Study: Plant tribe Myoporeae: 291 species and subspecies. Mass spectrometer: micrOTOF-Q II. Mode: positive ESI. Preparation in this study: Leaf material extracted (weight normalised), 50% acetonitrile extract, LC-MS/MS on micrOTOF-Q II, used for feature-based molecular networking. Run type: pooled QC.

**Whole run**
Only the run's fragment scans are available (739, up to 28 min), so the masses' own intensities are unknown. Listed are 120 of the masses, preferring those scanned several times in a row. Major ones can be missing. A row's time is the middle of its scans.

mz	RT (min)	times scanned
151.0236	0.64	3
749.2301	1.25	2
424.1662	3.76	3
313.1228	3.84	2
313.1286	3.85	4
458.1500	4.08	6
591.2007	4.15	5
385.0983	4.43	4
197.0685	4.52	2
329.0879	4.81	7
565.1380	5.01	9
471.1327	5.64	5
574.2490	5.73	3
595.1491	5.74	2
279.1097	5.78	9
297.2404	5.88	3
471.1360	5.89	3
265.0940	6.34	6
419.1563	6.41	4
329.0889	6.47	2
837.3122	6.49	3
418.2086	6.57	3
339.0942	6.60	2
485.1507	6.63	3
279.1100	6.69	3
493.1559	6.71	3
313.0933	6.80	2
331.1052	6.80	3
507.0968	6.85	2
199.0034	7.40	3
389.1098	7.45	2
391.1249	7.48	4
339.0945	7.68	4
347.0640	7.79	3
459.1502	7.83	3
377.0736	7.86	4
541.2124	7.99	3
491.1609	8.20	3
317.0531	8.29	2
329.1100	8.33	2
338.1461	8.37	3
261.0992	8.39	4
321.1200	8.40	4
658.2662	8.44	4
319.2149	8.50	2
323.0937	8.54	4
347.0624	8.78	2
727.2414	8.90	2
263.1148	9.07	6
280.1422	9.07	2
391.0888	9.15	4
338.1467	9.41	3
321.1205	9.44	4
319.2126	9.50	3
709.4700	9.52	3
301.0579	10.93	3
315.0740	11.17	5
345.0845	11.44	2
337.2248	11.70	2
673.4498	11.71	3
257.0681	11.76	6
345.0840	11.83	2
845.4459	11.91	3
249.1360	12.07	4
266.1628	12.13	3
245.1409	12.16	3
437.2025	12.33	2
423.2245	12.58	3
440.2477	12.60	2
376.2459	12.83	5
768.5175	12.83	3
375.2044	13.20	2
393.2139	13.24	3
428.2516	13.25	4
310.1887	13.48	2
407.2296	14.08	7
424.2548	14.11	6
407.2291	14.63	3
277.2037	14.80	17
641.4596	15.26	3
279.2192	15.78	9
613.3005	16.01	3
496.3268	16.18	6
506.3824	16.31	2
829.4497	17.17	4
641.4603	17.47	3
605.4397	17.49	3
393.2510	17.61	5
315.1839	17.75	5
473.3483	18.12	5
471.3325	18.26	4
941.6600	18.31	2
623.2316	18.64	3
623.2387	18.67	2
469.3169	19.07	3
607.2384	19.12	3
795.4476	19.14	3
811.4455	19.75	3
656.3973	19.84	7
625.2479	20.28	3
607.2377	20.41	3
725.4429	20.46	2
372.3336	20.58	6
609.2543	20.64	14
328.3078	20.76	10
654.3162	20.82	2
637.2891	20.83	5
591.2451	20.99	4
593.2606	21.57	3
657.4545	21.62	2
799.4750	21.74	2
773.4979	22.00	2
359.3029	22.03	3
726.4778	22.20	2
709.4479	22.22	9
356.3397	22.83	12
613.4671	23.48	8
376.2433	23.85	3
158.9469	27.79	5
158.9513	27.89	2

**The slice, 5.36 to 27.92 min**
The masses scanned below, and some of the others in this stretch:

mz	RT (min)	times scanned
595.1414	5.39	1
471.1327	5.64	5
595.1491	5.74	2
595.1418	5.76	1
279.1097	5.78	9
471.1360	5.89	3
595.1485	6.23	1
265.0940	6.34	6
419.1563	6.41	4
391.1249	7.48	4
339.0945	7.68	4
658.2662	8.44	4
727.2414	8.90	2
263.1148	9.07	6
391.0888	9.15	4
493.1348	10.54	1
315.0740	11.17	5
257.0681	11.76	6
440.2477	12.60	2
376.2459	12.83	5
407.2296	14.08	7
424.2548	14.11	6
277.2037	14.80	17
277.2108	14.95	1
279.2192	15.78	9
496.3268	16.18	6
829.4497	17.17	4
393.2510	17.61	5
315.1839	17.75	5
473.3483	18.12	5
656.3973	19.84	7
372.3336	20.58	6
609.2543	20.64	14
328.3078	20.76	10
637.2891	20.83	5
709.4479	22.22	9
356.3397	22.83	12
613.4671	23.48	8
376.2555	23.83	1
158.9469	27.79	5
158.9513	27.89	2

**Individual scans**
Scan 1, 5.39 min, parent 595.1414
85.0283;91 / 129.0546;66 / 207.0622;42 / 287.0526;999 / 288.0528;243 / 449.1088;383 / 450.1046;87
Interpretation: Likely formula C30H26O13 ([M+H]+, ion C30H27O13+).
Peak assignments: 85.0283 = C4H5O2+ | 129.0546 = C6H9O3+ | 287.0526 = C15H11O6+ | 449.1088 = C21H21O11+
Possible structures for C30H26O13 [M+H]+ (probability): Tiliroside, O=C(C=Cc1ccc(O)cc1)OCC1OC(Oc2c(-c3ccc(O)cc3)oc3cc(O)cc(O)c3c2=O)C(O)C(O)C1O (0.10) | buddlenoid A, O=C(C=Cc1ccc(O)cc1)OCC1OC(Oc2cc(O)c3c(=O)c(O)c(-c4ccc(O)cc4)oc3c2)C(O)C(O)C1O (0.05) | O=C(C=Cc1ccc(O)cc1)OCC1OC(Oc2cc3c(O)cc(=O)cc-3oc2-c2ccc(O)c(O)c2)C(O)C(O)C1O (0.04) | 7-O-(4-Hydroxycinnamoyl) astragalin, O=C(C=Cc1ccc(O)cc1)Oc1cc(O)c2c(=O)c(OC3OC(CO)C(O)C(O)C3O)c(-c3ccc(O)cc3)oc2c1 (0.03) | other (0.78)

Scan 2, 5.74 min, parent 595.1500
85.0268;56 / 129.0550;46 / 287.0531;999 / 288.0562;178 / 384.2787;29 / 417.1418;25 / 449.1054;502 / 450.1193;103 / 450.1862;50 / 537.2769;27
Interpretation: Likely formula C30H26O13 ([M+H]+, ion C30H27O13+).
Peak assignments: 85.0268 = C4H5O2+ | 129.0550 = C6H9O3+ | 287.0531 = C15H11O6+
Possible structures for C30H26O13 [M+H]+ (probability): Tiliroside, O=C(C=Cc1ccc(O)cc1)OCC1OC(Oc2c(-c3ccc(O)cc3)oc3cc(O)cc(O)c3c2=O)C(O)C(O)C1O (0.10) | buddlenoid A, O=C(C=Cc1ccc(O)cc1)OCC1OC(Oc2cc(O)c3c(=O)c(O)c(-c4ccc(O)cc4)oc3c2)C(O)C(O)C1O (0.05) | O=C(C=Cc1ccc(O)cc1)OCC1OC(Oc2cc3c(O)cc(=O)cc-3oc2-c2ccc(O)c(O)c2)C(O)C(O)C1O (0.04) | 7-O-(4-Hydroxycinnamoyl) astragalin, O=C(C=Cc1ccc(O)cc1)Oc1cc(O)c2c(=O)c(OC3OC(CO)C(O)C(O)C3O)c(-c3ccc(O)cc3)oc2c1 (0.03) | other (0.78)

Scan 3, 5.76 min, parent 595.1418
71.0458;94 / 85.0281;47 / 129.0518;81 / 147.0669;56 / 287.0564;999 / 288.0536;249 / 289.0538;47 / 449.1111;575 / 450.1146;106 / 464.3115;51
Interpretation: Likely formula C30H26O13 ([M+H]+, ion C30H27O13+).
Peak assignments: 85.0281 = C4H5O2+ | 147.0669 = C6H11O4+ | 287.0564 = C15H11O6+ | 289.0538 = C11H13O9+ | 449.1111 = C21H21O11+
Possible structures for C30H26O13 [M+H]+ (probability): Tiliroside, O=C(C=Cc1ccc(O)cc1)OCC1OC(Oc2c(-c3ccc(O)cc3)oc3cc(O)cc(O)c3c2=O)C(O)C(O)C1O (0.10) | buddlenoid A, O=C(C=Cc1ccc(O)cc1)OCC1OC(Oc2cc(O)c3c(=O)c(O)c(-c4ccc(O)cc4)oc3c2)C(O)C(O)C1O (0.05) | O=C(C=Cc1ccc(O)cc1)OCC1OC(Oc2cc3c(O)cc(=O)cc-3oc2-c2ccc(O)c(O)c2)C(O)C(O)C1O (0.04) | 7-O-(4-Hydroxycinnamoyl) astragalin, O=C(C=Cc1ccc(O)cc1)Oc1cc(O)c2c(=O)c(OC3OC(CO)C(O)C(O)C3O)c(-c3ccc(O)cc3)oc2c1 (0.03) | other (0.78)

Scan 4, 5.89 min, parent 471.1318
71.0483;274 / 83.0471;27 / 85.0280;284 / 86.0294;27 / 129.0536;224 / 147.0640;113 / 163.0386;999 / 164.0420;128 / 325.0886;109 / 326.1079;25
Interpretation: Reads as metal adduct ion.

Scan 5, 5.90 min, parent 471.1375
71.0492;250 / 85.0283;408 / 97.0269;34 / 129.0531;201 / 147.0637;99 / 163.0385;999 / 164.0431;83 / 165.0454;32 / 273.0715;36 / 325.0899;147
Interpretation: Reads as metal adduct ion.

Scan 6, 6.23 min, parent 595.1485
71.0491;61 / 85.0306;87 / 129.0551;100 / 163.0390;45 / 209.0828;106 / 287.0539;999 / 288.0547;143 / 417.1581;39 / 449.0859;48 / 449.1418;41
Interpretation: [M+H]+ of C30H26O13; a weak lead is Tiliroside, O=C(C=Cc1ccc(O)cc1)OCC1OC(Oc2c(-c3ccc(O)cc3)oc3cc(O)cc(O)c3c2=O)C(O)C(O)C1O or something close to it. Class: Flavonoids.
Peak assignments: 71.0491 = C4H7O+ | 129.0551 = C6H9O3+ | 163.0390 = C9H7O3+ | 209.0828 = C11H13O4+ | 287.0539 = C15H11O6+ | 449.0859 = C24H17O9+
Possible structures for C30H26O13 [M+H]+ (probability): Tiliroside, O=C(C=Cc1ccc(O)cc1)OCC1OC(Oc2c(-c3ccc(O)cc3)oc3cc(O)cc(O)c3c2=O)C(O)C(O)C1O (0.38) | other (0.62)

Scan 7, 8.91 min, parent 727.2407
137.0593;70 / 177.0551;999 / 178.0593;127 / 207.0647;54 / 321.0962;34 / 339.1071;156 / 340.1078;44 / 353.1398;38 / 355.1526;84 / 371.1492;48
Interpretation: Best ion formula, uncertain: C33H43O18+.
Peak assignments: 137.0593 = C8H9O2+ | 177.0551 = C10H9O3+ | 207.0647 = C11H11O4+ | 339.1071 = C16H19O8+ | 355.1526 = C21H23O5+ | 371.1492 = C21H23O6+

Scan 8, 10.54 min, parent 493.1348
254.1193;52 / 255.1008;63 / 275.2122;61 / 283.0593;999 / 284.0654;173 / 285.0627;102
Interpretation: Best ion formula, uncertain: C23H25O12+.
Peak assignments: 255.1008 = C16H15O3+ | 283.0593 = C16H11O5+

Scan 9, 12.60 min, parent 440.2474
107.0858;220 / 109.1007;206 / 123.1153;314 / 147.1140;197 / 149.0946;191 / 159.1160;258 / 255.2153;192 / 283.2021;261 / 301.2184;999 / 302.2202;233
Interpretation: Best ion formula, uncertain: C23H38NO5S+.
Peak assignments: 107.0858 = C8H11+ | 109.1007 = C8H13+ | 123.1153 = C9H15+ | 149.0946 = C10H13O+ | 159.1160 = C12H15+ | 255.2153 = C16H31S+ | 283.2021 = C20H27O+

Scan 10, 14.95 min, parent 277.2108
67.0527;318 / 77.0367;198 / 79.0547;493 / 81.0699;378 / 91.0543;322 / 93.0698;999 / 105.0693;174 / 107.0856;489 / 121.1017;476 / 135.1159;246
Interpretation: Best ion formula, uncertain: C16H30NaO2+.
Peak assignments: 79.0547 = C6H7+ | 81.0699 = C6H9+ | 91.0543 = C7H7+ | 93.0698 = C7H9+ | 107.0856 = C8H11+ | 121.1017 = C9H13+

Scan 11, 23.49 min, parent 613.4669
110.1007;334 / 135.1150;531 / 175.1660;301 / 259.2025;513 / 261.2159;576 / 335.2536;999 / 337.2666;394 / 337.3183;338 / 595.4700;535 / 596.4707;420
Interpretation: Best ion formula, uncertain: C35H65O8+. A better scan would help confirm this.

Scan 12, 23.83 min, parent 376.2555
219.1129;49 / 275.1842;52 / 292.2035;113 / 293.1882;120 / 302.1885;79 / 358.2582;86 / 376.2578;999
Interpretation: Best ion formula, uncertain: C21H34N3O3+. A better scan would help confirm this.

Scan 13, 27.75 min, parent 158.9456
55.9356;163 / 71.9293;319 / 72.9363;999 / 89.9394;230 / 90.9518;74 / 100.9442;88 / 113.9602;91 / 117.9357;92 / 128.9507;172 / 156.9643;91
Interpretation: Reads as inorganic or metal-containing ion.

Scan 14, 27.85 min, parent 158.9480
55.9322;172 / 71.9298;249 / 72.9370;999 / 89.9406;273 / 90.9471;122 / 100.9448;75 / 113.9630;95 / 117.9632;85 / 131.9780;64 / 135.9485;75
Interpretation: Reads as inorganic or metal-containing ion.

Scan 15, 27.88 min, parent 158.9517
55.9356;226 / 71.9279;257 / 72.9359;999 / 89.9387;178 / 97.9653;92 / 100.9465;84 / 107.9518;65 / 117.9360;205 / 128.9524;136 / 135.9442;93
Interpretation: Reads as inorganic or metal-containing ion.

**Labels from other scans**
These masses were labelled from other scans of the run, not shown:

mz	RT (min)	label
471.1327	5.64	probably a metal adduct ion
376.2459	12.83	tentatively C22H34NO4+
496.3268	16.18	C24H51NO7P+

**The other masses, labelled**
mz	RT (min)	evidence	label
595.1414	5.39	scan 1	probably C30H26O13 [M+H]+
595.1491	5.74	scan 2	probably C30H26O13 [M+H]+
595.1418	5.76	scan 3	probably C30H26O13 [M+H]+
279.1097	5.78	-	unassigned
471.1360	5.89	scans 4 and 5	probably a metal adduct ion
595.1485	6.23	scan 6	tentatively Tiliroside or an isomer, C30H26O13 [M+H]+
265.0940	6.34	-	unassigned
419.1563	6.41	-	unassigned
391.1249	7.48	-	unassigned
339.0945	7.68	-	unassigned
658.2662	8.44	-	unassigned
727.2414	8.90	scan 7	tentatively C33H43O18+
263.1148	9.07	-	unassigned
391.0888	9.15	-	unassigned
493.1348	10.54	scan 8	tentatively C23H25O12+
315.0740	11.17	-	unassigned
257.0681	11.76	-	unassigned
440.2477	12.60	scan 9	tentatively C23H38NO5S+
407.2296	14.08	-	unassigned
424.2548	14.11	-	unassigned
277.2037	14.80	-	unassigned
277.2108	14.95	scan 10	tentatively C16H30NaO2+
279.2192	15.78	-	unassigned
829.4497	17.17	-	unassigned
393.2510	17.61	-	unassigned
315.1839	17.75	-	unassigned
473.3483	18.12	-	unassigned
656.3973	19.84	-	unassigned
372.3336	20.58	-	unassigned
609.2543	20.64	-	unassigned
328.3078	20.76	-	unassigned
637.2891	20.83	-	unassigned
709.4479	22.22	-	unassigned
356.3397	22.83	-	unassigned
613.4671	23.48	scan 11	tentatively C35H65O8+
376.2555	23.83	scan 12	tentatively C21H34N3O3+
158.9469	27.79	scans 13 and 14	probably an inorganic or metal-containing ion
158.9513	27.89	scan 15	probably an inorganic or metal-containing ion